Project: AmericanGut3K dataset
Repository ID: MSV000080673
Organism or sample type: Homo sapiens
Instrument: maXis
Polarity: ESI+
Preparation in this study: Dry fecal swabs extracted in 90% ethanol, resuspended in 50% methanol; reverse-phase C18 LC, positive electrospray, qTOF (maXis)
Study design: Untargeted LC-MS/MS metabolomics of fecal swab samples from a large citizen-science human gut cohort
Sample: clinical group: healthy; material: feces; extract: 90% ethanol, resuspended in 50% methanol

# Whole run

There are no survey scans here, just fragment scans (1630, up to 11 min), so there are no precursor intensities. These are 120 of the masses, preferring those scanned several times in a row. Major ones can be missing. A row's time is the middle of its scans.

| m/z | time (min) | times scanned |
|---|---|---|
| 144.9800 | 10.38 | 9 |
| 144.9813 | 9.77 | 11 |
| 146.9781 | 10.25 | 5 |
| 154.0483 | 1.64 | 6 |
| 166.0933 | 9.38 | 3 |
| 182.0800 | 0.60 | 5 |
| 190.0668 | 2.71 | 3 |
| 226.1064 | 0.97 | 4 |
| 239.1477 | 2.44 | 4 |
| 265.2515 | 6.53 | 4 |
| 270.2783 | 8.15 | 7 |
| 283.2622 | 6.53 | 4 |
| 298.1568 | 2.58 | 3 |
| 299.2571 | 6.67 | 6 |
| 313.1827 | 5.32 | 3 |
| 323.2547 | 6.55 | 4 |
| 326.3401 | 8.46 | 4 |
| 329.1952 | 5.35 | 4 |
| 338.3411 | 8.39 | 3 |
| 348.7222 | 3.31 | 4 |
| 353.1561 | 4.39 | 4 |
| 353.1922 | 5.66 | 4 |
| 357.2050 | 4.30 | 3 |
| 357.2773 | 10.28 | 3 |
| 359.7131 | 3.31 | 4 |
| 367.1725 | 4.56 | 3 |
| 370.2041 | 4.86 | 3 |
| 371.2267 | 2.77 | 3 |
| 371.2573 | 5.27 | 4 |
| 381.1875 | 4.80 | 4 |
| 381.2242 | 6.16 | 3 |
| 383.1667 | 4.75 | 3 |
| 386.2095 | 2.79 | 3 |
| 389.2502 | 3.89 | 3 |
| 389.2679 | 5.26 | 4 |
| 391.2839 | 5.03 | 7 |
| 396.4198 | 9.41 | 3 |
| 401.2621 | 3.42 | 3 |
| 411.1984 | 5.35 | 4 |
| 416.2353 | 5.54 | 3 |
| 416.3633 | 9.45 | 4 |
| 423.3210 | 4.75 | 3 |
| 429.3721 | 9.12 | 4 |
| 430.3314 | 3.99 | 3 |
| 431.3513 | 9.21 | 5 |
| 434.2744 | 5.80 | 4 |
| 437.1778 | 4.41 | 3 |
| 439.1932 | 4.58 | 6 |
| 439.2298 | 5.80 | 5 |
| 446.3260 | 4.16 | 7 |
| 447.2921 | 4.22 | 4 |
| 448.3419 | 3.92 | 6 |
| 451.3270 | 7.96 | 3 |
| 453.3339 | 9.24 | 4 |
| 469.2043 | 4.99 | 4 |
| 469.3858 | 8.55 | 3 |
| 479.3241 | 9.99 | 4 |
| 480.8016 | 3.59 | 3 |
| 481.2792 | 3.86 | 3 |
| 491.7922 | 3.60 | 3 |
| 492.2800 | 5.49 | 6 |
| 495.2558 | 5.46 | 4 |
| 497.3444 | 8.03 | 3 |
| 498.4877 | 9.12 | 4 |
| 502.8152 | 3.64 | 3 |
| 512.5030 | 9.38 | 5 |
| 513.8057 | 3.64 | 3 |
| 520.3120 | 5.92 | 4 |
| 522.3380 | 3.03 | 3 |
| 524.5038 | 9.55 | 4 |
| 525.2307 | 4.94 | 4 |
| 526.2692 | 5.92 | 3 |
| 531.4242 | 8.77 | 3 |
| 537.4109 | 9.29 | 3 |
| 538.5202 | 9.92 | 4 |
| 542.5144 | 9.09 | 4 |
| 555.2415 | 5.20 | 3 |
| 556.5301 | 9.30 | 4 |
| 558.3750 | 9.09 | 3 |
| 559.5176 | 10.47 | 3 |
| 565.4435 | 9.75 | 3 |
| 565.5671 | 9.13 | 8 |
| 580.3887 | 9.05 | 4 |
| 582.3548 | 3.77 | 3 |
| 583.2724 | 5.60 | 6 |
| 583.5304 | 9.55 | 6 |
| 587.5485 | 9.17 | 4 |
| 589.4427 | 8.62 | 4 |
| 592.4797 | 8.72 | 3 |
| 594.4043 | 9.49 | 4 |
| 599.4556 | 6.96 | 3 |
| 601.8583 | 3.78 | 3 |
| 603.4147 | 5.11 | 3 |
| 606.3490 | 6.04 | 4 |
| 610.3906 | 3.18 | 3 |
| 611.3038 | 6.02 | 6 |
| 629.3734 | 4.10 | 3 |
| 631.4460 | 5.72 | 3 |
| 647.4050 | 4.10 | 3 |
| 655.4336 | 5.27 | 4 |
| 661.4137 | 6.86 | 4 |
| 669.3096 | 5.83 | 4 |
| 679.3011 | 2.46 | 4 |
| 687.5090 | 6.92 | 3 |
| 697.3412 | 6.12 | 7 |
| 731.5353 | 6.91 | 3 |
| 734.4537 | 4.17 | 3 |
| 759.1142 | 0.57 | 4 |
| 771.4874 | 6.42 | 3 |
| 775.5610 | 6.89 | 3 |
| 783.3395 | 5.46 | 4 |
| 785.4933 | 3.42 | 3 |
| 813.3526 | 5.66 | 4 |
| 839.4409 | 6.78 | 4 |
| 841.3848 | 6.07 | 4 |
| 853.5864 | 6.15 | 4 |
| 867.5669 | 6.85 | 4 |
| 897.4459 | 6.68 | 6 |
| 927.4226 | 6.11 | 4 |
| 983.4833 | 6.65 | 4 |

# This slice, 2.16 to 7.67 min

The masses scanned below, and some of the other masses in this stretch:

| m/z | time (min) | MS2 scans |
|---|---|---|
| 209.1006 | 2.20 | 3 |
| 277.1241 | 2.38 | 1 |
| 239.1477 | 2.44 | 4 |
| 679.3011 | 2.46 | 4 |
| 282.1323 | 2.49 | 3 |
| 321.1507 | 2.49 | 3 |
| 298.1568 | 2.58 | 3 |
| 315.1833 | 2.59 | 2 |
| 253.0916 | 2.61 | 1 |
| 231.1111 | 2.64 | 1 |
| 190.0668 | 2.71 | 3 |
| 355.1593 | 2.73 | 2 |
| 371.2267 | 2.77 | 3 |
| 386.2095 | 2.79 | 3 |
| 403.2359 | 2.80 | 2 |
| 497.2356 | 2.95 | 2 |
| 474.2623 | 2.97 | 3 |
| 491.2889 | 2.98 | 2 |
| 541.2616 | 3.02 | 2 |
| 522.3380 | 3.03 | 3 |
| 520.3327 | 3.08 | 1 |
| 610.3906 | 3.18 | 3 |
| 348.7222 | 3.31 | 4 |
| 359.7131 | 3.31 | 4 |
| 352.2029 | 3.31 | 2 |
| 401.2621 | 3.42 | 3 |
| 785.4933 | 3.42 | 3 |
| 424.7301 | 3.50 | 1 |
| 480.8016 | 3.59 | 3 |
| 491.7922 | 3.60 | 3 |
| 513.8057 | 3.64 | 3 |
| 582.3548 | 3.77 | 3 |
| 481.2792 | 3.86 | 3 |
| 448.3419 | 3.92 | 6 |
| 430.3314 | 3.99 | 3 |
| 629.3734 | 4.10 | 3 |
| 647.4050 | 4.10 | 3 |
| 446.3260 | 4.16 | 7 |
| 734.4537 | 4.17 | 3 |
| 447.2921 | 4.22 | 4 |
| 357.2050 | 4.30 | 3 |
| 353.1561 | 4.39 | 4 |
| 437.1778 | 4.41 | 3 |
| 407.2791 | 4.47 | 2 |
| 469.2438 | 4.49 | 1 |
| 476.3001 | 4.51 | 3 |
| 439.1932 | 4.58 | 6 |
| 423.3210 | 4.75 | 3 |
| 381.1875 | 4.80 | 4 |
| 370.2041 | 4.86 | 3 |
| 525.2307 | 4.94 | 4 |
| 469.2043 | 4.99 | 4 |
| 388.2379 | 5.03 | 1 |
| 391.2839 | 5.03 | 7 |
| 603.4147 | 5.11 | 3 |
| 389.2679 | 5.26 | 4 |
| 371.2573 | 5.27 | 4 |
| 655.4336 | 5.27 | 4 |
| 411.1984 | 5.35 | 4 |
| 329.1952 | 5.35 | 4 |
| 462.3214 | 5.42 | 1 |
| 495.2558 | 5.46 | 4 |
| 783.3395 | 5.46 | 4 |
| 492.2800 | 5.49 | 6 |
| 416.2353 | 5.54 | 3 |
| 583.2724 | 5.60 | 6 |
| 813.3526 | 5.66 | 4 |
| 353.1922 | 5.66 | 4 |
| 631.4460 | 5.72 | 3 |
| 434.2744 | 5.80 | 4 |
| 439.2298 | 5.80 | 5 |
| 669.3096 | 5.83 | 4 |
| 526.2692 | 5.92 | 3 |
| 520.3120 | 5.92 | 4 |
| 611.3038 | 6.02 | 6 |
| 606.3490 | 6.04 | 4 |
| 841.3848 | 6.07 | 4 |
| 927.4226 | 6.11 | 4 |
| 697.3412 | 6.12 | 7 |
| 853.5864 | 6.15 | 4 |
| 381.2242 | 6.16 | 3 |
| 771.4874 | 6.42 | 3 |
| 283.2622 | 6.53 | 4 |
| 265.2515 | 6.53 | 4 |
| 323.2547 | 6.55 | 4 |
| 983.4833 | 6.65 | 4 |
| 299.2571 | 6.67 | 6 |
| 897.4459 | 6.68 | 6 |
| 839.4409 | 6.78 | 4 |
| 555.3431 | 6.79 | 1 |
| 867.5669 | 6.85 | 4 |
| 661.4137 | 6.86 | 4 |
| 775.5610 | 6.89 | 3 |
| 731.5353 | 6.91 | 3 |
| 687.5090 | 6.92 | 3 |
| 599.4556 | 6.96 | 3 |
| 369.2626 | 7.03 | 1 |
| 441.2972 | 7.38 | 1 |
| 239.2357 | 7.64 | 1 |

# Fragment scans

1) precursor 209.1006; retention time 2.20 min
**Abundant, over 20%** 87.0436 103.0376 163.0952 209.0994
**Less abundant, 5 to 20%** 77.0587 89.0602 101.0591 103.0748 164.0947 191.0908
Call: C8H17O6+; most likely C8H16O6 as [M+H]+. No structure assigned. (p = 0.79).
Fragment ions: 77.0587 = C3H9O2+; 87.0436 = C4H7O2+; 101.0591 = C5H9O2+; 103.0376 = C4H7O3+; 103.0748 = C5H11O2+; 163.0952 = C7H15O4+; 191.0908 = C8H15O5+; 209.0994 = C8H17O6+ precursor

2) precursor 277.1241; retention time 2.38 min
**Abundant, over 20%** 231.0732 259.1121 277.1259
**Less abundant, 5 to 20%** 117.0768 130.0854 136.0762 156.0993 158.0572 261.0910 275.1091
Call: Neutral losses: H2O to 259.1121. No formula scored well. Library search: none.

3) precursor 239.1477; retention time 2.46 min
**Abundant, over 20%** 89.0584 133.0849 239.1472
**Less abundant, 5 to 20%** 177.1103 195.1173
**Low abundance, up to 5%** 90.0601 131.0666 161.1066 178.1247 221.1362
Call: [M+H]+ of C10H22O6; probably pentaethylene glycol, OCCOCCOCCOCCOCCO or a near isomer. (p = 0.80).
Fragment ions: 89.0584 = C4H9O2+; 133.0849 = C6H13O3+; 177.1103 = C8H17O4+; 239.1472 = C10H23O6+ precursor
Candidates for C10H22O6 [M+H]+, with the chance of each: pentaethylene glycol, OCCOCCOCCOCCOCCO 0.44; something else 0.56

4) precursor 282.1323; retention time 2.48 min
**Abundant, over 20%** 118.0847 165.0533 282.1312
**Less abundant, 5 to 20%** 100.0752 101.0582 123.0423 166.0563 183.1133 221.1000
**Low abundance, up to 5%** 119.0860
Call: Ion formula probably C14H20NO5+. (p = 0.64).
Fragment ions: 100.0752 = C5H10NO+; 101.0582 = C5H9O2+; 118.0847 = C5H12NO2+; 123.0423 = C7H7O2+; 165.0533 = C9H9O3+; 282.1312 = C14H20NO5+ precursor

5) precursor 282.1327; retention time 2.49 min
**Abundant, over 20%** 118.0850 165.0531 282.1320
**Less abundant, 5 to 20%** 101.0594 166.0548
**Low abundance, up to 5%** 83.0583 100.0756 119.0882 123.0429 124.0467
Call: Ion formula probably C14H20NO5+. (p = 0.64).
Fragment ions: 100.0756 = C5H10NO+; 101.0594 = C5H9O2+; 118.0850 = C5H12NO2+; 123.0429 = C7H7O2+; 165.0531 = C9H9O3+; 282.1320 = C14H20NO5+ precursor

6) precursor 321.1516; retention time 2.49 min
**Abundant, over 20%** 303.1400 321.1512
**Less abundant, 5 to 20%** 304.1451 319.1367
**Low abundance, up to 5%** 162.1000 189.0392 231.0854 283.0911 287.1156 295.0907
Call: Neutral losses: H2O to 303.1400. No formula scored well. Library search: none.

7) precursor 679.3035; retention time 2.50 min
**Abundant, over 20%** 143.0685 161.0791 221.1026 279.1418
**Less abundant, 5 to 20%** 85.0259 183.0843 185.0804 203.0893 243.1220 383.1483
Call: C27H51O19+; most likely C27H50O19 as [M+H]+. No structure assigned. A better scan would help confirm this. (p = 0.77).
Fragment ions: 143.0685 = C7H11O3+; 161.0791 = C7H13O4+; 183.0843 = C6H15O6+; 185.0804 = C9H13O4+; 203.0893 = C9H15O5+; 243.1220 = C12H19O5+; 279.1418 = C12H23O7+

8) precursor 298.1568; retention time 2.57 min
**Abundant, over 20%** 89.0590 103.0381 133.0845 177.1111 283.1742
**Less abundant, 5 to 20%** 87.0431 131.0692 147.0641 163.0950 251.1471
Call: By mass alone: 89.0590 C4H9O2+, 87.0431 C4H7O2+. Often a marker: 89.0590 (polyethylene glycol unit); isomers are possible. No formula scored well. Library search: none.

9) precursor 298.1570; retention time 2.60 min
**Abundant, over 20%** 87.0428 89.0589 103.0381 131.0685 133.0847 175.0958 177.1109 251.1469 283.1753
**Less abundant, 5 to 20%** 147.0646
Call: By mass alone: 89.0589 C4H9O2+, 87.0428 C4H7O2+. Often a marker: 89.0589 (polyethylene glycol unit); isomers are possible. No formula scored well. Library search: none.

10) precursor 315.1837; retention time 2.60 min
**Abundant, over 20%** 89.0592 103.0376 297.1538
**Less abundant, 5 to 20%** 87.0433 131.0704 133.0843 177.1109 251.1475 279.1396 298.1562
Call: Reads as magnesium adduct ion (MgC15H31O3S+). (p = 0.50)

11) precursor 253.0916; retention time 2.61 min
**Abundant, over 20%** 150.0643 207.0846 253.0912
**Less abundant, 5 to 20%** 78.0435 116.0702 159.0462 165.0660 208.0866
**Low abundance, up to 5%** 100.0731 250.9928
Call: Neutral losses: CH2O2 to 207.0846. By mass alone: 116.0702 C5H10NO2+. No formula scored well. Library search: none.

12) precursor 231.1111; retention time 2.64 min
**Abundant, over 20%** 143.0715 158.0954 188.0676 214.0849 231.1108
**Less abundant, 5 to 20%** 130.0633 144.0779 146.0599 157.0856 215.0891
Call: Tentatively Tetrahydroharman-3-carboxylic acid, CC1NC(C(=O)O)Cc2c1[nH]c1ccccc21 (C13H14N2O2, [M+H]+). A better scan would help confirm this. (p = 0.67).
Fragment ions: 130.0633 = C9H8N+; 143.0715 = C10H9N+•; 146.0599 = C9H8NO+; 158.0954 = C11H12N+; 214.0849 = C13H12NO2+; 231.1108 = C13H15N2O2+ precursor
Candidates for C13H14N2O2 [M+H]+, with the chance of each: Tetrahydroharman-3-carboxylic acid, CC1NC(C(=O)O)Cc2c1[nH]c1ccccc21 0.67; something else 0.33

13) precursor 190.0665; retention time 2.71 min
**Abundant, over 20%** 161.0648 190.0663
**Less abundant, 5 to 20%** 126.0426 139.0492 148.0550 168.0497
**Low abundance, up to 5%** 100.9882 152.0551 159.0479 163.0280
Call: Neutral losses: C2H2O to 148.0550. No formula scored well. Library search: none.

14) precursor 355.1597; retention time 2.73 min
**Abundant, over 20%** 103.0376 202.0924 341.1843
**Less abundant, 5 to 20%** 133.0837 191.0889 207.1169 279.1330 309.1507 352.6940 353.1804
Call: Ion formula probably C14H27O10+. Much of the strong signal is not assigned to this ion.

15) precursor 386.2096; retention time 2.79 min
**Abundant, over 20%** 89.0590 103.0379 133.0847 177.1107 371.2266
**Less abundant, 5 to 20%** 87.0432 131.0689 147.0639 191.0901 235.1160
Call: Reads as magnesium adduct ion (MgC13H34N2O9+). (p = 0.74)

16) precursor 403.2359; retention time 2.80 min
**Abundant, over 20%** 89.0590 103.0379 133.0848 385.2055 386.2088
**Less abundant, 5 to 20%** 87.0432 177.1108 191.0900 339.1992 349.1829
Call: Reads as magnesium adduct ion (MgC14H36N4O6Na+). (p = 0.73)

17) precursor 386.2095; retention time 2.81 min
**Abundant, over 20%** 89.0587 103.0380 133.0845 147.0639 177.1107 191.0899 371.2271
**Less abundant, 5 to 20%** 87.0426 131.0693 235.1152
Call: Reads as magnesium adduct ion (MgC13H34N2O9+). (p = 0.74)

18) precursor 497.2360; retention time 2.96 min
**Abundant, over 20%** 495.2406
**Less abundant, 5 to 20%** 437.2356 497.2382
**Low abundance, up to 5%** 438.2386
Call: Ion formula probably C20H42KO11+. Another ion of the same compound would help confirm this. Much of the strong signal is not assigned to this ion.

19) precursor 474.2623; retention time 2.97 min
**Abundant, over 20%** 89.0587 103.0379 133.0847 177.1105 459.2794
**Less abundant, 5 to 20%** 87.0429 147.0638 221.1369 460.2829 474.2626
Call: By mass alone: 103.0379 C4H7O3+, 89.0587 C4H9O2+, 87.0429 C4H7O2+. Often a marker: 89.0587 (polyethylene glycol unit); isomers are possible. No formula scored well. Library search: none.

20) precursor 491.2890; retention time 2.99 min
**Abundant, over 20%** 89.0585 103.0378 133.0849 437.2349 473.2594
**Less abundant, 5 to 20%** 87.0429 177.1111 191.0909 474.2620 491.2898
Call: Ion formula probably C28H44O5P+. This spectrum alone may not be enough to confirm it.

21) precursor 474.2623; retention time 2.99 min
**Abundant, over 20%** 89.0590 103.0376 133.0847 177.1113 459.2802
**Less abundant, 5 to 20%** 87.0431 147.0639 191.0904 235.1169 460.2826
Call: By mass alone: 103.0376 C4H7O3+, 89.0590 C4H9O2+, 87.0431 C4H7O2+. Often a marker: 89.0590 (polyethylene glycol unit); isomers are possible. No formula scored well. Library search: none.

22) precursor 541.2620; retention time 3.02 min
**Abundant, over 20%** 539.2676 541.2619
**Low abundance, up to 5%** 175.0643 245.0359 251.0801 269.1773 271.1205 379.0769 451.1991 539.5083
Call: Ion formula probably C22H46KO12+. A better scan would help confirm this.

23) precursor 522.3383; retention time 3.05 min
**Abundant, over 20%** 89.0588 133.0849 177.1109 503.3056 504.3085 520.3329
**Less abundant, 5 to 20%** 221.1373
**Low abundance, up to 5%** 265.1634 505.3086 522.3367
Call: Tentatively undecaethylene glycol, OCCOCCOCCOCCOCCOCCOCCOCCOCCOCCOCCO (C22H46O12, [M+NH4]+). What was isolated is the M+2 isotope of that ion. (p = 0.54)

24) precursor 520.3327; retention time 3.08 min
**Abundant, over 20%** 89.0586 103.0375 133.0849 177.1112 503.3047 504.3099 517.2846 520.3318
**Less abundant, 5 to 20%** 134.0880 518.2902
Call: [M+NH4]+ of C22H46O12, probably undecaethylene glycol, OCCOCCOCCOCCOCCOCCOCCOCCOCCOCCOCCO. (p = 0.82).
Fragment ions: 89.0586 = C4H9O2+; 103.0375 = C4H7O3+; 133.0849 = C6H13O3+; 177.1112 = C8H17O4+; 503.3047 = C22H47O12+; 520.3318 = C22H50NO12+ precursor
Candidates for C22H46O12 [M+NH4]+, with the chance of each: undecaethylene glycol, OCCOCCOCCOCCOCCOCCOCCOCCOCCOCCOCCO 0.82; something else 0.18

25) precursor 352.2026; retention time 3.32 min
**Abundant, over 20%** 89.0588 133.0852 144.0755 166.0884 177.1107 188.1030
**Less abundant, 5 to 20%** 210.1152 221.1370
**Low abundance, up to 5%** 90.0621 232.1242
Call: By mass alone: 144.0755 C5H10N3O2+, 89.0588 C4H9O2+. Often a marker: 89.0588 (polyethylene glycol unit); isomers are possible. No formula scored well. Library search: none.

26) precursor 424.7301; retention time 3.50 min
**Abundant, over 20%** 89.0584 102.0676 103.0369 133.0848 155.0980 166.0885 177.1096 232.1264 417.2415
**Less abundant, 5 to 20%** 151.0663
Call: By mass alone: 89.0584 C4H9O2+. Often a marker: 89.0584 (polyethylene glycol unit); isomers are possible. No formula scored well. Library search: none.

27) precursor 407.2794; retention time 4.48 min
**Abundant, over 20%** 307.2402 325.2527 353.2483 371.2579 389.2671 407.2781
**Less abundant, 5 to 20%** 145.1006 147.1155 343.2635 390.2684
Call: [M+H]+ of C24H38O5; probably 3-alpha-7-beta-12-keto, CC(CCC(=O)O)C1CCC2C3C(O)CC4CC(O)CCC4(C)C3CC(=O)C12C or a near isomer. (p = 0.75).
Fragment ions: 145.1006 = C11H13+; 147.1155 = C11H15+; 307.2402 = C23H31+; 371.2579 = C24H35O3+; 389.2671 = C24H37O4+; 407.2781 = C24H39O5+ precursor
Candidates for C24H38O5 [M+H]+, with the chance of each: 3-alpha-7-beta-12-keto, CC(CCC(=O)O)C1CCC2C3C(O)CC4CC(O)CCC4(C)C3CC(=O)C12C 0.24; CC(CCC(=O)O)C1CCC2C3C(=O)CC4CC(O)CCC4(C)C3C(O)CC12C 0.09; 3alpha,12beta-Dihydroxy-11-oxo-5beta-cholan-24-oic Acid, CC(CCC(=O)O)C1CCC2C3CCC4CC(O)CCC4(C)C3C(=O)C(O)C12C 0.08; CC(CCC(=O)O)C1CC(=O)C2C3CCC4CC(O)CCC4(C)C3CC(O)C12C 0.03; something else 0.56

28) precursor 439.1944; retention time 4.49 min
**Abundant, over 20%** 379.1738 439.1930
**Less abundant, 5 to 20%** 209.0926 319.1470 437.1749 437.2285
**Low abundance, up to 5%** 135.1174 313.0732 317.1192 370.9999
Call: Ion formula probably C20H32NaO9+.

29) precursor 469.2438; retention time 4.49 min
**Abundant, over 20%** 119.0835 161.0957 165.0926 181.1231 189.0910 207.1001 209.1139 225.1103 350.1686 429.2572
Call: Ion formula probably C24H37O9+. A better scan would help confirm this.

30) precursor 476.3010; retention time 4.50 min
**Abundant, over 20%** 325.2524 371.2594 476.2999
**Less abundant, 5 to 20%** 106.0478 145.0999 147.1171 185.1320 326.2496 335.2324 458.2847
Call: Ion formula probably C27H42NO6+. A better scan would help confirm this. (p = 0.81).
Fragment ions: 145.0999 = C11H13+; 185.1320 = C14H17+; 325.2524 = C23H33O+; 458.2847 = C27H40NO5+; 476.2999 = C27H42NO6+ precursor

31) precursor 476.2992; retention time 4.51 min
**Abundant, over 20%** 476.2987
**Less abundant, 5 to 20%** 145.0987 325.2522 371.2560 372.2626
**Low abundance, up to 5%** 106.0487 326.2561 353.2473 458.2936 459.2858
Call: Ion formula probably C27H42NO6+. (p = 0.83).
Fragment ions: 106.0487 = C3H8NO3+; 325.2522 = C23H33O+; 353.2473 = C24H33O2+; 371.2560 = C24H35O3+; 372.2626 = C24H36O3+•; 476.2987 = C27H42NO6+ precursor

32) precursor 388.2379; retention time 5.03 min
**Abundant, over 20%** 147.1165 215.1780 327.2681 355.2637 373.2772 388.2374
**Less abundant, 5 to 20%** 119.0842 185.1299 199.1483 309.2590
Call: By mass alone: 147.1165 C11H15+, 119.0842 C9H11+. No formula scored well. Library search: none.

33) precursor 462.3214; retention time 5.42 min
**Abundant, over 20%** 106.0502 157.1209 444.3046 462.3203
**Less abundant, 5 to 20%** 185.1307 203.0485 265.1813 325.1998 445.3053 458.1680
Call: C27H44NO5+; most likely C27H43NO5 as [M+H]+. No structure assigned.

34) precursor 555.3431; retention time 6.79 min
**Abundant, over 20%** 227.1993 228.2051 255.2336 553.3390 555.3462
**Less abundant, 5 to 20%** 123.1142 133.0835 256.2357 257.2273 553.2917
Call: No formula scored well. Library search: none.

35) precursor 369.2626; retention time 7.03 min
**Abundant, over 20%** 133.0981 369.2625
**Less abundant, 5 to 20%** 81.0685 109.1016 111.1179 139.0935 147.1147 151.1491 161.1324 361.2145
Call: Ion formula probably C21H37O5+.

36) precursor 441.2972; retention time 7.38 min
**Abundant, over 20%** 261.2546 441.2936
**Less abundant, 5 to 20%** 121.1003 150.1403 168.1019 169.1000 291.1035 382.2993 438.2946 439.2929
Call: By mass alone: 169.1000 C13H13+, 168.1019 C9H14NO2+, 121.1003 C9H13+. No formula scored well. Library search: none.

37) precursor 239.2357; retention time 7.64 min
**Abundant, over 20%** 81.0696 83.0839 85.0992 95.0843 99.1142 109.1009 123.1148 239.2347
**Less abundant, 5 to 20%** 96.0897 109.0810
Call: Ion formula probably C16H31O+. Another ion of the same compound would help confirm this. Much of the strong signal is not assigned to this ion.

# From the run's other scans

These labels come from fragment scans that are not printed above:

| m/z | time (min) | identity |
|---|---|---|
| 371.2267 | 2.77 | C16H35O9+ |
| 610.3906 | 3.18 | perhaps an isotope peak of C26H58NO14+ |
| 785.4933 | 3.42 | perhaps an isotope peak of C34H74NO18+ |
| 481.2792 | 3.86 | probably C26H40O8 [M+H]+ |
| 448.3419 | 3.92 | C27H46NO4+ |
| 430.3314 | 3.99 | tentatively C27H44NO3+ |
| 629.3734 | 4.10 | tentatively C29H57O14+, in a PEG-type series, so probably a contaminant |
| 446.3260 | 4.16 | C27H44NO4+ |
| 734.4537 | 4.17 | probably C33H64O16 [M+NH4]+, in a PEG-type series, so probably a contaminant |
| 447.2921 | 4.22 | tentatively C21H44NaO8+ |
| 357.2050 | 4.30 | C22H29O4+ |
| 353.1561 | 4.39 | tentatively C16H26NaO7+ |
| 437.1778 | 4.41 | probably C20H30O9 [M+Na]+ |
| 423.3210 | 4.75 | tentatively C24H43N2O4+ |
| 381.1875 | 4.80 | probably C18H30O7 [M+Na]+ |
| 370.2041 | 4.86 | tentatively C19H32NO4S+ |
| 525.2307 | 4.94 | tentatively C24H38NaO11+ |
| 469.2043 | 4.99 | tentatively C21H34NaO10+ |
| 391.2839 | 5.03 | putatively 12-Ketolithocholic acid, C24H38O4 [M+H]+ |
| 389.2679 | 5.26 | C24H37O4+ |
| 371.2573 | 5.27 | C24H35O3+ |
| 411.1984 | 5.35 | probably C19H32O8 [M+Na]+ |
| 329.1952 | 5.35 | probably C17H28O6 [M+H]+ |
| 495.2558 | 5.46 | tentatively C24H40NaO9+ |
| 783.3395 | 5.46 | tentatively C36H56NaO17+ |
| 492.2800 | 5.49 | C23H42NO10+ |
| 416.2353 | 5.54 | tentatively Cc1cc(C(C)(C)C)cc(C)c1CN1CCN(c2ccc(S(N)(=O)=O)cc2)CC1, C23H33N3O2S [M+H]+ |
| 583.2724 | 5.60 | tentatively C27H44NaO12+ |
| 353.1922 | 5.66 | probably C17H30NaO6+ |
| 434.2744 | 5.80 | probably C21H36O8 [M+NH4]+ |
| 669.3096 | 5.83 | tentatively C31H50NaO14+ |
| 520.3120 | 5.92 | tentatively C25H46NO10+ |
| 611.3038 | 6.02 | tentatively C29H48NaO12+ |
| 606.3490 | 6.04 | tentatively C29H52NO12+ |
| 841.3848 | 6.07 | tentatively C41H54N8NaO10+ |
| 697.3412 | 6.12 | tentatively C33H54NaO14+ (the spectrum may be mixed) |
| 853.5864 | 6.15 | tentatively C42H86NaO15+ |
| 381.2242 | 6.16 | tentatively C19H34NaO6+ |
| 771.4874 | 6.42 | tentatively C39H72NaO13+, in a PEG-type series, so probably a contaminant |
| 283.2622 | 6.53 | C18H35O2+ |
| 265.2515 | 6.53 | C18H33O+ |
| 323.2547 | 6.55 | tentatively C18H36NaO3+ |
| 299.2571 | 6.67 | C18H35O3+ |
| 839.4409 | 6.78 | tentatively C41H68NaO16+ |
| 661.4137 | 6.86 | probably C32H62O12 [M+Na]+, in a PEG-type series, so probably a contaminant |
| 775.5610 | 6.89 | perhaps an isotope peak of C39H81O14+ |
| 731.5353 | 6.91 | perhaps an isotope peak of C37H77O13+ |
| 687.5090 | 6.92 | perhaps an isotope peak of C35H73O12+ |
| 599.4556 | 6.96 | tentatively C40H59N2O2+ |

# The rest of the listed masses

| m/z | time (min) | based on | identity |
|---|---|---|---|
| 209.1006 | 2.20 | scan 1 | probably C8H16O6 [M+H]+ |
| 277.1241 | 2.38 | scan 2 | unknown |
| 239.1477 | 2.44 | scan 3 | likely pentaethylene glycol or an isomer, C10H22O6 [M+H]+, usually a lab contaminant |
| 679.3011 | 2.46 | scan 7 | probably C27H50O19 [M+H]+ |
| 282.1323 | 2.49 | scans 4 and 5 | tentatively C14H20NO5+ |
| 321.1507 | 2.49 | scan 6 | unknown |
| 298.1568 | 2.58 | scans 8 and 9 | unknown |
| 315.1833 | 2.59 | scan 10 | probably a magnesium adduct ion |
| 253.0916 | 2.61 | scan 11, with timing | probably [M+Na]+ of the molecule that gives 231.1111 (tentatively Tetrahydroharman-3-carboxylic acid) |
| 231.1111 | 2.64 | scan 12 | tentatively Tetrahydroharman-3-carboxylic acid, C13H14N2O2 [M+H]+ |
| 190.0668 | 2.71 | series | likely an ethoxylated polymer, one of a series 44.026 Da apart in neutral mass |
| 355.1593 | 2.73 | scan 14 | tentatively C14H27O10+ (the spectrum may be mixed) |
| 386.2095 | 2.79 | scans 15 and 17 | probably a magnesium adduct ion |
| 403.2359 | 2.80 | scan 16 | probably a magnesium adduct ion |
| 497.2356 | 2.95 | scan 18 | tentatively C20H42KO11+ (the spectrum may be mixed), in a PEG-type series, so probably a contaminant |
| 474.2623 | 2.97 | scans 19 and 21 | unknown |
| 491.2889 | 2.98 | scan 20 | tentatively C28H44O5P+ |
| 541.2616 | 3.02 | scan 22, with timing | probably [M+K]+ of the molecule that gives 520.3327 (likely undecaethylene glycol), usually a lab contaminant |
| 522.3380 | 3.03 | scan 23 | perhaps an isotope peak of C22H50NO12+ |
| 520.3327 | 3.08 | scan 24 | likely undecaethylene glycol, C22H46O12 [M+NH4]+, usually a lab contaminant |
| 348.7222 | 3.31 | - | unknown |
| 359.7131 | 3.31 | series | likely an ethoxylated polymer, one of a series 44.026 Da apart in neutral mass |
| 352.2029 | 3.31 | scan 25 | unknown |
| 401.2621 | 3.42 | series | likely an ethoxylated polymer, one of a series 44.026 Da apart in neutral mass |
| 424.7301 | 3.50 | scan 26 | unknown |
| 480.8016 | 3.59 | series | likely an ethoxylated polymer, one of a series 44.026 Da apart in neutral mass |
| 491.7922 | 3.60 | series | likely an ethoxylated polymer, one of a series 44.026 Da apart in neutral mass |
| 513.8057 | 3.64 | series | likely an ethoxylated polymer, one of a series 44.026 Da apart in neutral mass |
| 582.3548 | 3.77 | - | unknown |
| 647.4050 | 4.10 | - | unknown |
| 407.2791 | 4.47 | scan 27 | likely 3-alpha-7-beta-12-keto or an isomer, C24H38O5 [M+H]+ |
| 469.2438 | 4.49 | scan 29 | tentatively C24H37O9+ |
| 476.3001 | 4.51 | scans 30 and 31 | tentatively C27H42NO6+ |
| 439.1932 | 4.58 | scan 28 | tentatively C20H32NaO9+ |
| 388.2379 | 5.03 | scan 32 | unknown |
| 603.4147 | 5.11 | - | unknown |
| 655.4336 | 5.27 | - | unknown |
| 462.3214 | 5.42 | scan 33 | probably C27H43NO5 [M+H]+ |
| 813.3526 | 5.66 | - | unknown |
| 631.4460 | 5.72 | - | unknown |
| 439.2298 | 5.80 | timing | probably [M+Na]+ of the molecule that gives 434.2744 (C21H36O8) |
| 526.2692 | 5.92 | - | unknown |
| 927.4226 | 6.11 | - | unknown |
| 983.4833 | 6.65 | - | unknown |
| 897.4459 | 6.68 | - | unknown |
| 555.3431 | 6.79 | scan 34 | unknown |
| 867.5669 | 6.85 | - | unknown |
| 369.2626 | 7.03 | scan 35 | tentatively C21H37O5+ |
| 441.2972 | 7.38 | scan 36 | unknown |
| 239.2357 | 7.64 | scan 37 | tentatively C16H31O+ (the spectrum may be mixed) |

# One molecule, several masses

- At 2.64 min, 2 masses probably come from one molecule, tentatively Tetrahydroharman-3-carboxylic acid (C13H14N2O2): 231.1111 [M+H]+ and 253.0916 [M+Na]+.
- At 3.08 min, 2 masses probably come from one molecule, likely undecaethylene glycol (C22H46O12), usually a lab contaminant: 520.3327 [M+NH4]+ and 541.2616 [M+K]+.
- At 5.80 min, 2 masses probably come from one molecule, C21H36O8: 434.2744 [M+NH4]+ and 439.2298 [M+Na]+.